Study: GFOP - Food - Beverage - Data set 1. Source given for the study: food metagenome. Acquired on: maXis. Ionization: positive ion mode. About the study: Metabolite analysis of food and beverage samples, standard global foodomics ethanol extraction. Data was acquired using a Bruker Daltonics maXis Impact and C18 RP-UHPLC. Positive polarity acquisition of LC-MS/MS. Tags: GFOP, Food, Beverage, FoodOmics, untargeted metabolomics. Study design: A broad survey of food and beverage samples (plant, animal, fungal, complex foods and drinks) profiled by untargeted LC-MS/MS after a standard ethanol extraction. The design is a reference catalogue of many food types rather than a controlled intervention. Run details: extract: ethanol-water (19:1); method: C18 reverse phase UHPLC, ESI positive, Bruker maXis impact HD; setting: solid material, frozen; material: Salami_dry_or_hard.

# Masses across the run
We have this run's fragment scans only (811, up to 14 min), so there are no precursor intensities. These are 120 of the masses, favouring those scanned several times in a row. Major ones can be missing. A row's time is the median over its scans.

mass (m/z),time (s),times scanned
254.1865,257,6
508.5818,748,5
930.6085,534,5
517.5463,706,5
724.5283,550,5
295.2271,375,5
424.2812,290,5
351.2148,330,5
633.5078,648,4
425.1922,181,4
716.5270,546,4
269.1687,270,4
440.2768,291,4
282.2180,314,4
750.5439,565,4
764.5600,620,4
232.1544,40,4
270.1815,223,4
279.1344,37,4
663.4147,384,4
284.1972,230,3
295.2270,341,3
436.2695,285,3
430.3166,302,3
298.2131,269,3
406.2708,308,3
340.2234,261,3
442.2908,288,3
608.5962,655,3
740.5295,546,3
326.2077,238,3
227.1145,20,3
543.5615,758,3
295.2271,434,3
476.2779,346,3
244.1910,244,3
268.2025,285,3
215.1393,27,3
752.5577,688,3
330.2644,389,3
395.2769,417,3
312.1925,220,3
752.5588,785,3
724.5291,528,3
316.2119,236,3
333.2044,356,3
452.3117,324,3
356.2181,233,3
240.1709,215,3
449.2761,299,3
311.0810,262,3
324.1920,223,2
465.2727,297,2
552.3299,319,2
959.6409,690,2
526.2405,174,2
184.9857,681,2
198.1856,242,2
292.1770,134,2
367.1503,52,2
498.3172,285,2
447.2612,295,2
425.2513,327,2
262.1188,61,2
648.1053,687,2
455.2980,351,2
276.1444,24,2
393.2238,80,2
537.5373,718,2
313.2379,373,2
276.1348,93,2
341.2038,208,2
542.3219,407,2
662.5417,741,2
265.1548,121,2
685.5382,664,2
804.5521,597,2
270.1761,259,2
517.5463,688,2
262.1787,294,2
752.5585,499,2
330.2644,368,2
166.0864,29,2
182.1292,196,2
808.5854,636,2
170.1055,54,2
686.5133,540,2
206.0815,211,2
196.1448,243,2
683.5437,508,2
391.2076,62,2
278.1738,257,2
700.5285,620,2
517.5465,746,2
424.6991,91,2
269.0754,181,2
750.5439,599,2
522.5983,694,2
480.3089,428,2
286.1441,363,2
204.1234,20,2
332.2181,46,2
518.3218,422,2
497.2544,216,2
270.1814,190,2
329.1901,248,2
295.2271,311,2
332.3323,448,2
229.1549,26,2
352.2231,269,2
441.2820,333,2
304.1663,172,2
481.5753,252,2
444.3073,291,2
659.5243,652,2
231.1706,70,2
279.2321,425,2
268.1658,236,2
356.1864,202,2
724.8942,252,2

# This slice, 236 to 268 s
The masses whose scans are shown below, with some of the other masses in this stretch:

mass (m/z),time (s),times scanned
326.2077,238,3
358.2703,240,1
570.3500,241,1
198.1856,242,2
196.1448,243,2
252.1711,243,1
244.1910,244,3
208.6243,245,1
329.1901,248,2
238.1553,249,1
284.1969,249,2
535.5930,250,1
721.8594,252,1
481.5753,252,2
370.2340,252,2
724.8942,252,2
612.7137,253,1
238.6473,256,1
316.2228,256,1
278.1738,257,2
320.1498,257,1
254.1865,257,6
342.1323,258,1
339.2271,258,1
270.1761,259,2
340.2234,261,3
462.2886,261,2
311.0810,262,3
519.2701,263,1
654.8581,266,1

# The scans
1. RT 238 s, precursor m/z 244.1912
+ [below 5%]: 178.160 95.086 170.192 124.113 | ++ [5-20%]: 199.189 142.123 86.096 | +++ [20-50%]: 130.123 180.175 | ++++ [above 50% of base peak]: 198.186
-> Level 3: related to the [M+H]+ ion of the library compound, CC(C)CC(NCCCCCC(=O)O)C(=O)O, with +CH2 -O (-1.9793 Da). So [M+H]+ of C13H25NO3. The scaffold is a hypothesis.
Peak formulas, by exact mass: 86.096: C5H12N+ (loss of C8H14O3); 95.086: C7H11+ (loss of C6H15NO3); 124.113: C8H14N+ (loss of C5H12O3); 130.123: C7H16NO+ (loss of C6H10O2); 180.175: C12H22N+ (loss of CH2O2 + H2O); 198.186: C12H24NO+ (loss of CH2O2)

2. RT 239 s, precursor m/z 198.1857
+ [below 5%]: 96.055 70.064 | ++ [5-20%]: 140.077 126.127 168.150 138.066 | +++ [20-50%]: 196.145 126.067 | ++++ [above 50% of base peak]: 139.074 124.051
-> Small ions: 168.150 C9H18N3+.

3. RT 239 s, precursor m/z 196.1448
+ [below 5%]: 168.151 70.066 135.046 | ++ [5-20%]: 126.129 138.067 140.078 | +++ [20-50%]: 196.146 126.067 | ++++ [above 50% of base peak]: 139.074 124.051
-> Likely formula C10H17N3O ([M+H]+, ion C10H18N3O+).
Structure candidates for C10H17N3O [M+H]+, most likely first: 0.15 CCCCCC=C1C(=O)NC(=N)N1C (in silico); 0.06 4-[[methyl(pentyl)amino]methylidene]-1H-imidazol-5-one, CCCCCN(C)C=C1N=CNC1=O; 0.04 2-amino-4-methyl-5-(3-methylbutyl)-1H-pyrimidin-6-one, Cc1nc(N)[nH]c(=O)c1CCC(C)C; 0.75 not listed
Peak formulas, by exact mass: 124.051: C5H6N3O+ (loss of C5H12); 126.067: C5H8N3O+ (loss of C5H10); 138.067: C6H8N3O+ (loss of C4H10); 139.074: C6H9N3O+•; 196.146: C10H18N3O+ (precursor)

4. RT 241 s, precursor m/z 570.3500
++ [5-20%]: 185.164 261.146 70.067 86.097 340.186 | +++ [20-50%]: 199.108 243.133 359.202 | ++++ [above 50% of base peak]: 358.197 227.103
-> [M+H]+ of C27H47N5O8; a weak lead is CC(C)CC(NC(=O)C(CC(C)C)NC(=O)C1CCCN1C(=O)C(N)C(C)C)C(=O)NC(CCC(=O)O)C(=O)O or something close to it.
Peak formulas, by exact mass: 86.097: C5H12N+; 199.108: C9H15N2O3+; 227.103: C10H15N2O4+; 243.133: C9H17N5O3+•; 340.186: C16H26N3O5+; 358.197: C16H28N3O6+

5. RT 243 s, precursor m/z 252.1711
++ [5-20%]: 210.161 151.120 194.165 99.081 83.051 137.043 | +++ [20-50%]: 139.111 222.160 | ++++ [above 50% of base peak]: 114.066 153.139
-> Losses from the precursor: CH2O to 222.160, C2H2O to 210.161. Ranked ion formulas (unconfirmed): C13H22N3O2+ 0.54. If C13H22N3O2+: peaks explained: 222.160 C12H20N3O+, 210.161 C11H20N3O+, 194.165 C11H20N3+, 153.139 C9H17N2+, 139.111 C9H15O+, 114.066 C4H8N3O+, 99.081 C6H11O+.

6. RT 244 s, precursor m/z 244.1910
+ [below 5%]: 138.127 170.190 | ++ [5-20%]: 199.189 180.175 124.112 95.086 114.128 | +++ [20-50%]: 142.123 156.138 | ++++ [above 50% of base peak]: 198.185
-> Likely formula C13H25NO3 ([M+H]+, ion C13H26NO3+). Likely class: Carboxylic acids and derivatives.
Peak formulas, by exact mass: 95.086: C7H11+ (loss of C6H15NO3); 114.128: C7H16N+ (loss of C6H10O3); 124.112: C8H14N+ (loss of C5H12O3); 138.127: C9H16N+ (loss of C4H10O3); 142.123: C8H16NO+ (loss of C5H10O2); 156.138: C9H18NO+ (loss of C4H8O2); 170.190: C11H24N+ (loss of C2H2O3); 180.175: C12H22N+ (loss of CH2O2 + H2O); 198.185: C12H24NO+ (loss of CH2O2)

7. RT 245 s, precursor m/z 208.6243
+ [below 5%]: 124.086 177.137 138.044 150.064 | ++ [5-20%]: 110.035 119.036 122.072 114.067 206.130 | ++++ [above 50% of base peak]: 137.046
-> Not annotated.

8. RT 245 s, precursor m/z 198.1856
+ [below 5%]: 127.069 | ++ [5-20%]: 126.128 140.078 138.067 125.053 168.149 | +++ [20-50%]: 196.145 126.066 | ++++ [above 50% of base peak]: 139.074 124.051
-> Small ions: 126.128 C8H16N+.

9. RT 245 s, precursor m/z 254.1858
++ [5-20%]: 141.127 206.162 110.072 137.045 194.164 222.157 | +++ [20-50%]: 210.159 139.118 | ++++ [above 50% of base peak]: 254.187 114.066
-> Ion formula probably C13H24N3O2+. A better scan would help confirm this.
Peak formulas, by exact mass: 110.072: C5H8N3+ (loss of C8H16O2); 114.066: C4H8N3O+ (loss of C9H16O); 254.187: C13H24N3O2+ (precursor)

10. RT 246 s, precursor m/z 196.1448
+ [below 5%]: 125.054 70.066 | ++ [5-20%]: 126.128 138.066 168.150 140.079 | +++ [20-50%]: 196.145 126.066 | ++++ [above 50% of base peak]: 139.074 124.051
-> Likely formula C10H17N3O ([M+H]+, ion C10H18N3O+).
Structure candidates for C10H17N3O [M+H]+, most likely first: 0.15 CCCCCC=C1C(=O)NC(=N)N1C (in silico); 0.06 4-[[methyl(pentyl)amino]methylidene]-1H-imidazol-5-one, CCCCCN(C)C=C1N=CNC1=O; 0.04 2-amino-4-methyl-5-(3-methylbutyl)-1H-pyrimidin-6-one, Cc1nc(N)[nH]c(=O)c1CCC(C)C; 0.75 not listed
Peak formulas, by exact mass: 124.051: C5H6N3O+ (loss of C5H12); 126.066: C5H8N3O+ (loss of C5H10); 126.128: C8H16N+ (loss of C2H2N2O); 138.066: C6H8N3O+ (loss of C4H10); 139.074: C6H9N3O+•; 168.150: C9H18N3+ (loss of CO); 196.145: C10H18N3O+ (precursor)

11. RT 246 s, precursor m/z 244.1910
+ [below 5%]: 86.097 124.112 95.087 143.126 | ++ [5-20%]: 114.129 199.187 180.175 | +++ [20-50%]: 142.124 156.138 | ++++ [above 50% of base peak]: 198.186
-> Likely formula C13H25NO3 ([M+H]+, ion C13H26NO3+).
Peak formulas, by exact mass: 86.097: C5H12N+ (loss of C8H14O3); 114.129: C7H16N+ (loss of C6H10O3); 124.112: C8H14N+ (loss of C5H12O3); 142.124: C8H16NO+ (loss of C5H10O2); 156.138: C9H18NO+ (loss of C4H8O2); 180.175: C12H22N+ (loss of CH2O2 + H2O); 198.186: C12H24NO+ (loss of CH2O2)

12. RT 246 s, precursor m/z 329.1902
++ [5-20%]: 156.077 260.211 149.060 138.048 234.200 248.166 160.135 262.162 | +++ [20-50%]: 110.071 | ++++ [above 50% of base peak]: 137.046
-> Small ions: 110.071 C5H8N3+. Commonly read as 110.071 (histidine immonium), though other structures fit.

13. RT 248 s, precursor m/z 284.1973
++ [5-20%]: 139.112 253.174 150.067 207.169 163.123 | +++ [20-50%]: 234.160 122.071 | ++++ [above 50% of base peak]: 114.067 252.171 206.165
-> Likely formula C14H25N3O3 ([M+H]+, ion C14H26N3O3+).
Peak formulas, by exact mass: 114.067: C4H8N3O+ (loss of C10H18O2); 122.071: C6H8N3+ (loss of C8H18O3); 139.112: C9H15O+ (loss of C5H11N3O2); 150.067: C7H8N3O+; 163.123: C10H15N2+ (loss of C4H11NO3); 206.165: C12H20N3+ (loss of C2H6O3); 234.160: C13H20N3O+; 252.171: C13H22N3O2+ (loss of CH4O)

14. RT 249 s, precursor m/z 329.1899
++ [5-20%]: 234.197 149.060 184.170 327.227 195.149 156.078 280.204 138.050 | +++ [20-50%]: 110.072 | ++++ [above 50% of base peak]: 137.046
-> Small ions: 110.072 C5H8N3+. Commonly read as 110.072 (histidine immonium), though other structures fit.

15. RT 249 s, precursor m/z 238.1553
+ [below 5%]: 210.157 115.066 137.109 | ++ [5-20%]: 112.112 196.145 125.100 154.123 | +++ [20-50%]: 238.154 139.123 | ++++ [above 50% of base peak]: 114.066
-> Likely formula C12H19N3O2 ([M+H]+, ion C12H20N3O2+). A better scan would help confirm this.
Peak formulas, by exact mass: 112.112: C7H14N+ (loss of C5H6N2O2); 114.066: C4H8N3O+ (loss of C8H12O); 139.123: C8H15N2+ (loss of C4H5NO2); 154.123: C9H16NO+ (loss of C3H4N2O); 196.145: C10H18N3O+ (loss of C2H2O); 238.154: C12H20N3O2+ (precursor)

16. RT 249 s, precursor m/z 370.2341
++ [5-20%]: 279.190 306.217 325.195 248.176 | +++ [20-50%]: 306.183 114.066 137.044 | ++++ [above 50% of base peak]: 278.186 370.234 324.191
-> Losses from the precursor: C2H6O to 324.191, CH2O2 + H2O to 306.217. Ranked ion formulas (unconfirmed): C18H32N3O5+ 0.88. If right, neutral C18H31N3O5, [M+H]+. If C18H32N3O5+: peaks explained: 324.191 C16H26N3O4+, 306.217 C17H28N3O2+, 278.186 C15H24N3O2+, 248.176 C14H22N3O+, 137.044 C4H9O5+, 114.066 C4H8N3O+.

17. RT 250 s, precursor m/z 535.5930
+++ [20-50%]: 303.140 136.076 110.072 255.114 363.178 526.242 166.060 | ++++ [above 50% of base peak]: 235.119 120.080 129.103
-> Small ions: 129.103 C6H13N2O+.

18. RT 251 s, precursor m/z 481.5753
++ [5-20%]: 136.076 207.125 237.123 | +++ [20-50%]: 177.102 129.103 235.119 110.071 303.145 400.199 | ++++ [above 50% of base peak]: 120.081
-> Small ions: 136.076 C8H10NO+, 129.103 C6H13N2O+, 120.081 C8H10N+, 110.071 C5H8N3+. Commonly read as 120.081 (phenylalanine immonium), 110.071 (histidine immonium), though other structures fit.

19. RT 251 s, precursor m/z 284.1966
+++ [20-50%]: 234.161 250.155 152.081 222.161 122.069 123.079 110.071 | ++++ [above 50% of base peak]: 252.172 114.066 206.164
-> Likely formula C14H25N3O3 ([M+H]+, ion C14H26N3O3+). A better scan would help confirm this.
Peak formulas, by exact mass: 110.071: C5H8N3+ (loss of C9H18O3); 114.066: C4H8N3O+ (loss of C10H18O2); 123.079: C6H9N3+•; 152.081: C7H10N3O+ (loss of C7H16O2); 222.161: C12H20N3O+ (loss of C2H6O2); 234.161: C13H20N3O+; 250.155: C13H20N3O2+

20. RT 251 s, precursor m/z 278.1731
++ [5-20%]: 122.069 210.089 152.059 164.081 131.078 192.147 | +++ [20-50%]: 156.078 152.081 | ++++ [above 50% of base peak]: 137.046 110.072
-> Ion formula probably C14H25NNaO3+. This ion alone may not settle the call.

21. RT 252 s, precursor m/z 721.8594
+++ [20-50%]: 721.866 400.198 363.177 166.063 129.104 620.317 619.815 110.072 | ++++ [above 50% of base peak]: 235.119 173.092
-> Small ions: 173.092 C7H13N2O3+, 110.072 C5H8N3+. Commonly read as 110.072 (histidine immonium), though other structures fit.

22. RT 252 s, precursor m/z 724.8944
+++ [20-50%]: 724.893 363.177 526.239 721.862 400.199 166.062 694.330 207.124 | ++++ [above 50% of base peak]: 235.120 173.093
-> No confident match or formula.

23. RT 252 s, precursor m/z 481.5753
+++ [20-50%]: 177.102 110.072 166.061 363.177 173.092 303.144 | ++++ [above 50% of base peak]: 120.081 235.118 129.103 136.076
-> Small ions: 173.092 C7H13N2O3+, 136.076 C8H10NO+, 129.103 C6H13N2O+, 120.081 C8H10N+, 110.072 C5H8N3+. Commonly read as 136.076 (tyrosine immonium), 120.081 (phenylalanine immonium), 110.072 (histidine immonium), though other structures fit.

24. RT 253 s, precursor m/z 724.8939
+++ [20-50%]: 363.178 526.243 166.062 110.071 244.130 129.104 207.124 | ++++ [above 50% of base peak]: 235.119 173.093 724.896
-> Small ions: 173.093 C7H13N2O3+.

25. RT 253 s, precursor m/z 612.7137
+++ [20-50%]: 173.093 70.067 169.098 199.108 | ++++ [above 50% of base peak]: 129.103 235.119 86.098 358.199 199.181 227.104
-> Small ions: 129.103 C6H13N2O+.

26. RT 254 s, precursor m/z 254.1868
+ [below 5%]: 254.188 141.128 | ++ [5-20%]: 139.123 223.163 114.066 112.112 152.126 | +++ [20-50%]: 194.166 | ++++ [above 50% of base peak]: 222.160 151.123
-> Likely formula C13H23N3O2 ([M+H]+, ion C13H24N3O2+).
Peak formulas, by exact mass: 112.112: C7H14N+ (loss of C6H10N2O2); 114.066: C4H8N3O+ (loss of C9H16O); 139.123: C8H15N2+ (loss of C5H9NO2); 151.123: C9H15N2+ (loss of C4H9NO2); 194.166: C11H20N3+ (loss of C2H4O2); 222.160: C12H20N3O+ (loss of CH4O); 254.188: C13H24N3O2+ (precursor)

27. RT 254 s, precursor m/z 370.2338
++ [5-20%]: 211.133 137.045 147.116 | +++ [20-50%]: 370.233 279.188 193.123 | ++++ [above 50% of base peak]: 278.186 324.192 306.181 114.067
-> Losses from the precursor: C2H6O to 324.192. Ranked ion formulas (unconfirmed): C18H32N3O5+ 0.89. If right, neutral C18H31N3O5, [M+H]+. If C18H32N3O5+: assigned ions: 324.192 C16H26N3O4+, 306.181 C16H24N3O3+, 278.186 C15H24N3O2+, 211.133 C12H19O3+, 193.123 C12H17O2+, 137.045 C4H9O5+, 114.067 C4H8N3O+.

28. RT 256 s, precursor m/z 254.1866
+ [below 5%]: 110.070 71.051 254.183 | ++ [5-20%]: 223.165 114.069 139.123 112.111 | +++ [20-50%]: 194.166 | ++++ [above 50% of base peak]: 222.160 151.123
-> Likely formula C13H23N3O2 ([M+H]+, ion C13H24N3O2+).
Peak formulas, by exact mass: 139.123: C8H15N2+ (loss of C5H9NO2); 151.123: C9H15N2+ (loss of C4H9NO2); 194.166: C11H20N3+ (loss of C2H4O2); 222.160: C12H20N3O+ (loss of CH4O)

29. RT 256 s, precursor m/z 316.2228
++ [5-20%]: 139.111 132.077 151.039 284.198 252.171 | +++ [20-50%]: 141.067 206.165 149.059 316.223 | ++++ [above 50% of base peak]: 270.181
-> Losses from the precursor: CH4O to 284.198, C2H6O to 270.181.

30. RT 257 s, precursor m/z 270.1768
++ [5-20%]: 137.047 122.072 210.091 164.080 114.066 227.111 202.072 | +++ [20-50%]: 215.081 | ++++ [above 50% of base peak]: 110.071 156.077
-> Small ions: 122.072 C6H8N3+.

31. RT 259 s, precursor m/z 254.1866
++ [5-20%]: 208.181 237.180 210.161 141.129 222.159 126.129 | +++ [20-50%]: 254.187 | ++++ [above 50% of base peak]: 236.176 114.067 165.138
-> Likely formula C13H23N3O2 ([M+H]+, ion C13H24N3O2+).
Peak formulas, by exact mass: 114.067: C4H8N3O+ (loss of C9H16O); 141.129: C9H17O+ (loss of C4H7N3O); 165.138: C10H17N2+ (loss of C3H7NO2); 208.181: C12H22N3+ (loss of CH2O2); 210.161: C11H20N3O+ (loss of C2H4O); 236.176: C13H22N3O+ (loss of H2O); 254.187: C13H24N3O2+ (precursor)

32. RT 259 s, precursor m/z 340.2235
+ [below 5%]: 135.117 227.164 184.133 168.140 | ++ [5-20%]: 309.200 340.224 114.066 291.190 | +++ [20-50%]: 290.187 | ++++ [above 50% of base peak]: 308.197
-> Ion formula probably C17H30N3O4+.
Peak formulas, by exact mass: 114.066: C4H8N3O+; 135.117: C10H15+; 290.187: C16H24N3O2+; 308.197: C16H26N3O3+ (loss of CH4O); 340.224: C17H30N3O4+ (precursor)

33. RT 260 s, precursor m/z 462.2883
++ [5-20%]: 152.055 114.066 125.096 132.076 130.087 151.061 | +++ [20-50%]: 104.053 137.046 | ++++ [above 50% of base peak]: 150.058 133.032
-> Small ions: 137.046 C5H5N4O+, 130.087 C6H12NO2+, 125.096 C8H13O+, 114.066 C4H8N3O+.

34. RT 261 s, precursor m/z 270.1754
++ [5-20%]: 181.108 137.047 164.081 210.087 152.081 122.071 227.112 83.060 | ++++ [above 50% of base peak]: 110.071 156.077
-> Small ions: 110.071 C5H8N3+, 83.060 C4H7N2+. Commonly read as 110.071 (histidine immonium), though other structures fit.

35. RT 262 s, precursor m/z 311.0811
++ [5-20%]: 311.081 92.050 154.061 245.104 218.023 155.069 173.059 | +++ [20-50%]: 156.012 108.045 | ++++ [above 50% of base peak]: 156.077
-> [M+H]+ of C12H14N4O4S, probably Sulfadimethoxine, COc1cc(NS(=O)(=O)c2ccc(N)cc2)nc(OC)n1.
Structure candidates for C12H14N4O4S [M+H]+, most likely first: 0.79 Sulfadimethoxine, COc1cc(NS(=O)(=O)c2ccc(N)cc2)nc(OC)n1; 0.09 sulphamoprine, COc1cc(OC)nc(NS(=O)(=O)c2ccc(N)cc2)n1; 0.05 Sulfadoxine, COc1ncnc(NS(=O)(=O)c2ccc(N)cc2)c1OC; 0.07 not listed
Peak formulas, by exact mass: 92.050: C6H6N+ (piece *c1ccc(N)cc1); 108.045: C6H6NO+; 154.061: C6H8N3O2+ (piece *Nc1cc(OC)nc(OC)n1); 156.012: C6H6NO2S+ (piece *S(=O)(=O)c1ccc(N)cc1); 156.077: C6H10N3O2+ (piece *Nc1cc(OC)nc(OC)n1); 218.023: C6H8N3O4S+ (piece *S(=O)(=O)Nc1cc(OC)nc(OC)n1); 245.104: C12H13N4O2+ (loss of H2O2S); 311.081: C12H15N4O4S+ (precursor)

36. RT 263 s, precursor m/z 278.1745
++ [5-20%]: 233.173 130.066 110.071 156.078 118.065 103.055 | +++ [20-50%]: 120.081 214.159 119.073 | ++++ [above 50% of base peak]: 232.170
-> Likely formula C16H23NO3 ([M+H]+, ion C16H24NO3+). Likely class: Carboxylic acids and derivatives.
Structure candidates for C16H23NO3 [M+H]+, most likely first: 0.18 CCCCCC(=O)CNC(Cc1ccccc1)C(=O)O (in silico); 0.82 not listed
Peak formulas, by exact mass: 103.055: C8H7+ (loss of C8H17NO3); 118.065: C8H8N+ (loss of C8H16O3); 119.073: C8H9N+•; 120.081: C8H10N+ (loss of C8H14O3); 130.066: C9H8N+ (loss of C7H16O3); 214.159: C15H20N+ (loss of CH2O2 + H2O); 232.170: C15H22NO+ (loss of CH2O2)

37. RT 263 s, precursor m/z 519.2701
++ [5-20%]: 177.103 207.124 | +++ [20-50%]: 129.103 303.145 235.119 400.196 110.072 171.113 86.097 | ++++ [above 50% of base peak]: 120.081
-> Small ions: 129.103 C6H13N2O+, 120.081 C8H10N+, 110.072 C5H8N3+. Commonly read as 120.081 (phenylalanine immonium), 110.072 (histidine immonium), though other structures fit.

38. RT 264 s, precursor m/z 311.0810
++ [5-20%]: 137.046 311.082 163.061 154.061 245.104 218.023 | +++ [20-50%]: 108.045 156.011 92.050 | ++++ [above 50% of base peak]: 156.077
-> [M+H]+ of C12H14N4O4S, probably Sulfadimethoxine, COc1cc(NS(=O)(=O)c2ccc(N)cc2)nc(OC)n1.
Structure candidates for C12H14N4O4S [M+H]+, most likely first: 0.77 Sulfadimethoxine, COc1cc(NS(=O)(=O)c2ccc(N)cc2)nc(OC)n1; 0.09 sulphamoprine, COc1cc(OC)nc(NS(=O)(=O)c2ccc(N)cc2)n1; 0.05 Sulfadoxine, COc1ncnc(NS(=O)(=O)c2ccc(N)cc2)c1OC; 0.09 not listed
Peak formulas, by exact mass: 92.050: C6H6N+ (piece *c1ccc(N)cc1); 108.045: C6H6NO+; 137.046: C5H5N4O+ (loss of C7H10O3S); 154.061: C6H8N3O2+ (piece *Nc1cc(OC)nc(OC)n1); 156.011: C6H6NO2S+ (piece *S(=O)(=O)c1ccc(N)cc1); 156.077: C6H10N3O2+ (piece *Nc1cc(OC)nc(OC)n1); 163.061: C7H7N4O+ (loss of C5H8O3S); 218.023: C6H8N3O4S+ (piece *S(=O)(=O)Nc1cc(OC)nc(OC)n1); 245.104: C12H13N4O2+ (loss of H2O2S); 311.082: C12H15N4O4S+ (precursor)

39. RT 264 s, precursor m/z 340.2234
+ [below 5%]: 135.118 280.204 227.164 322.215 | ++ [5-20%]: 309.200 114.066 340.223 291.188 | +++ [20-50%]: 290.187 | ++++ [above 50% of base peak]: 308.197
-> Ion formula probably C17H30N3O4+.
Peak formulas, by exact mass: 114.066: C4H8N3O+; 135.118: C10H15+; 290.187: C16H24N3O2+; 308.197: C16H26N3O3+ (loss of CH4O); 340.223: C17H30N3O4+ (precursor)

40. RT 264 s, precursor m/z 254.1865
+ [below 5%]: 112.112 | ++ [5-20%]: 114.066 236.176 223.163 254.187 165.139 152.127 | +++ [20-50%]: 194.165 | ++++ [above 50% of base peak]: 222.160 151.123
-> Likely formula C13H23N3O2 ([M+H]+, ion C13H24N3O2+).
Peak formulas, by exact mass: 112.112: C7H14N+ (loss of C6H10N2O2); 114.066: C4H8N3O+ (loss of C9H16O); 151.123: C9H15N2+ (loss of C4H9NO2); 165.139: C10H17N2+ (loss of C3H7NO2); 194.165: C11H20N3+ (loss of C2H4O2); 222.160: C12H20N3O+ (loss of CH4O); 236.176: C13H22N3O+ (loss of H2O); 254.187: C13H24N3O2+ (precursor)

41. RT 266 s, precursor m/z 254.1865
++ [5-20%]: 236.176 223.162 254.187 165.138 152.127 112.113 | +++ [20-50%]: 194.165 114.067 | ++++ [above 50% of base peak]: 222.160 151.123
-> Likely formula C13H23N3O2 ([M+H]+, ion C13H24N3O2+).
Peak formulas, by exact mass: 112.113: C7H14N+ (loss of C6H10N2O2); 114.067: C4H8N3O+ (loss of C9H16O); 151.123: C9H15N2+ (loss of C4H9NO2); 165.138: C10H17N2+ (loss of C3H7NO2); 194.165: C11H20N3+ (loss of C2H4O2); 222.160: C12H20N3O+ (loss of CH4O); 236.176: C13H22N3O+ (loss of H2O); 254.187: C13H24N3O2+ (precursor)

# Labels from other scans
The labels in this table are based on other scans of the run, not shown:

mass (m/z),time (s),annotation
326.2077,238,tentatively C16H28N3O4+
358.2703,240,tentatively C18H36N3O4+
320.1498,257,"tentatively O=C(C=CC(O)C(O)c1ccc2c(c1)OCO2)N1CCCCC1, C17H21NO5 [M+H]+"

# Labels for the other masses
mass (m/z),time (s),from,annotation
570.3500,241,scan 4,"tentatively CC(C)CC(NC(=O)C(CC(C)C)NC(=O)C1CCCN1C(=O)C(N)C(C)C)C(=O)NC(CCC(=O)O)C(=O)O or an isomer, C27H47N5O8 [M+H]+"
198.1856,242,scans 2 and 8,unassigned
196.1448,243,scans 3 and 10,probably C10H17N3O [M+H]+
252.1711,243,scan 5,unassigned
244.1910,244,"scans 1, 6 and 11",probably C13H25NO3 [M+H]+
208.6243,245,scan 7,unassigned
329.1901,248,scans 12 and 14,unassigned
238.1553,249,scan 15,probably C12H19N3O2 [M+H]+
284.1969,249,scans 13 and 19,probably C14H25N3O3 [M+H]+
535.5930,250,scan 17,unassigned
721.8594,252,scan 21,unassigned
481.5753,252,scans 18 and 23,unassigned
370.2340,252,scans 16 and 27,unassigned
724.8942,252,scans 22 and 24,unassigned
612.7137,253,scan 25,unassigned
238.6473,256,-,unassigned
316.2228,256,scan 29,unassigned
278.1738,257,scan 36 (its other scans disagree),probably C16H23NO3 [M+H]+
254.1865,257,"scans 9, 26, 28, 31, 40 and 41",probably C13H23N3O2 [M+H]+
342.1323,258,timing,probably [M+Na]+ of the molecule that gives 320.1498 (tentatively O=C(C=CC(O)C(O)c1ccc2c(c1)OCO2)N1CCCCC1)
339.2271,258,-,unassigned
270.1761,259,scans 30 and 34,unassigned
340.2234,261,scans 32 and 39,tentatively C17H30N3O4+
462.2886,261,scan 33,unassigned
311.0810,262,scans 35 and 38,"likely Sulfadimethoxine, C12H14N4O4S [M+H]+, often an added standard"
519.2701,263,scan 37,unassigned
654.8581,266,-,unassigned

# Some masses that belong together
- At 257 s, 2 masses probably come from one molecule, tentatively O=C(C=CC(O)C(O)c1ccc2c(c1)OCO2)N1CCCCC1 (C17H21NO5): 320.1498 [M+H]+ and 342.1323 [M+Na]+.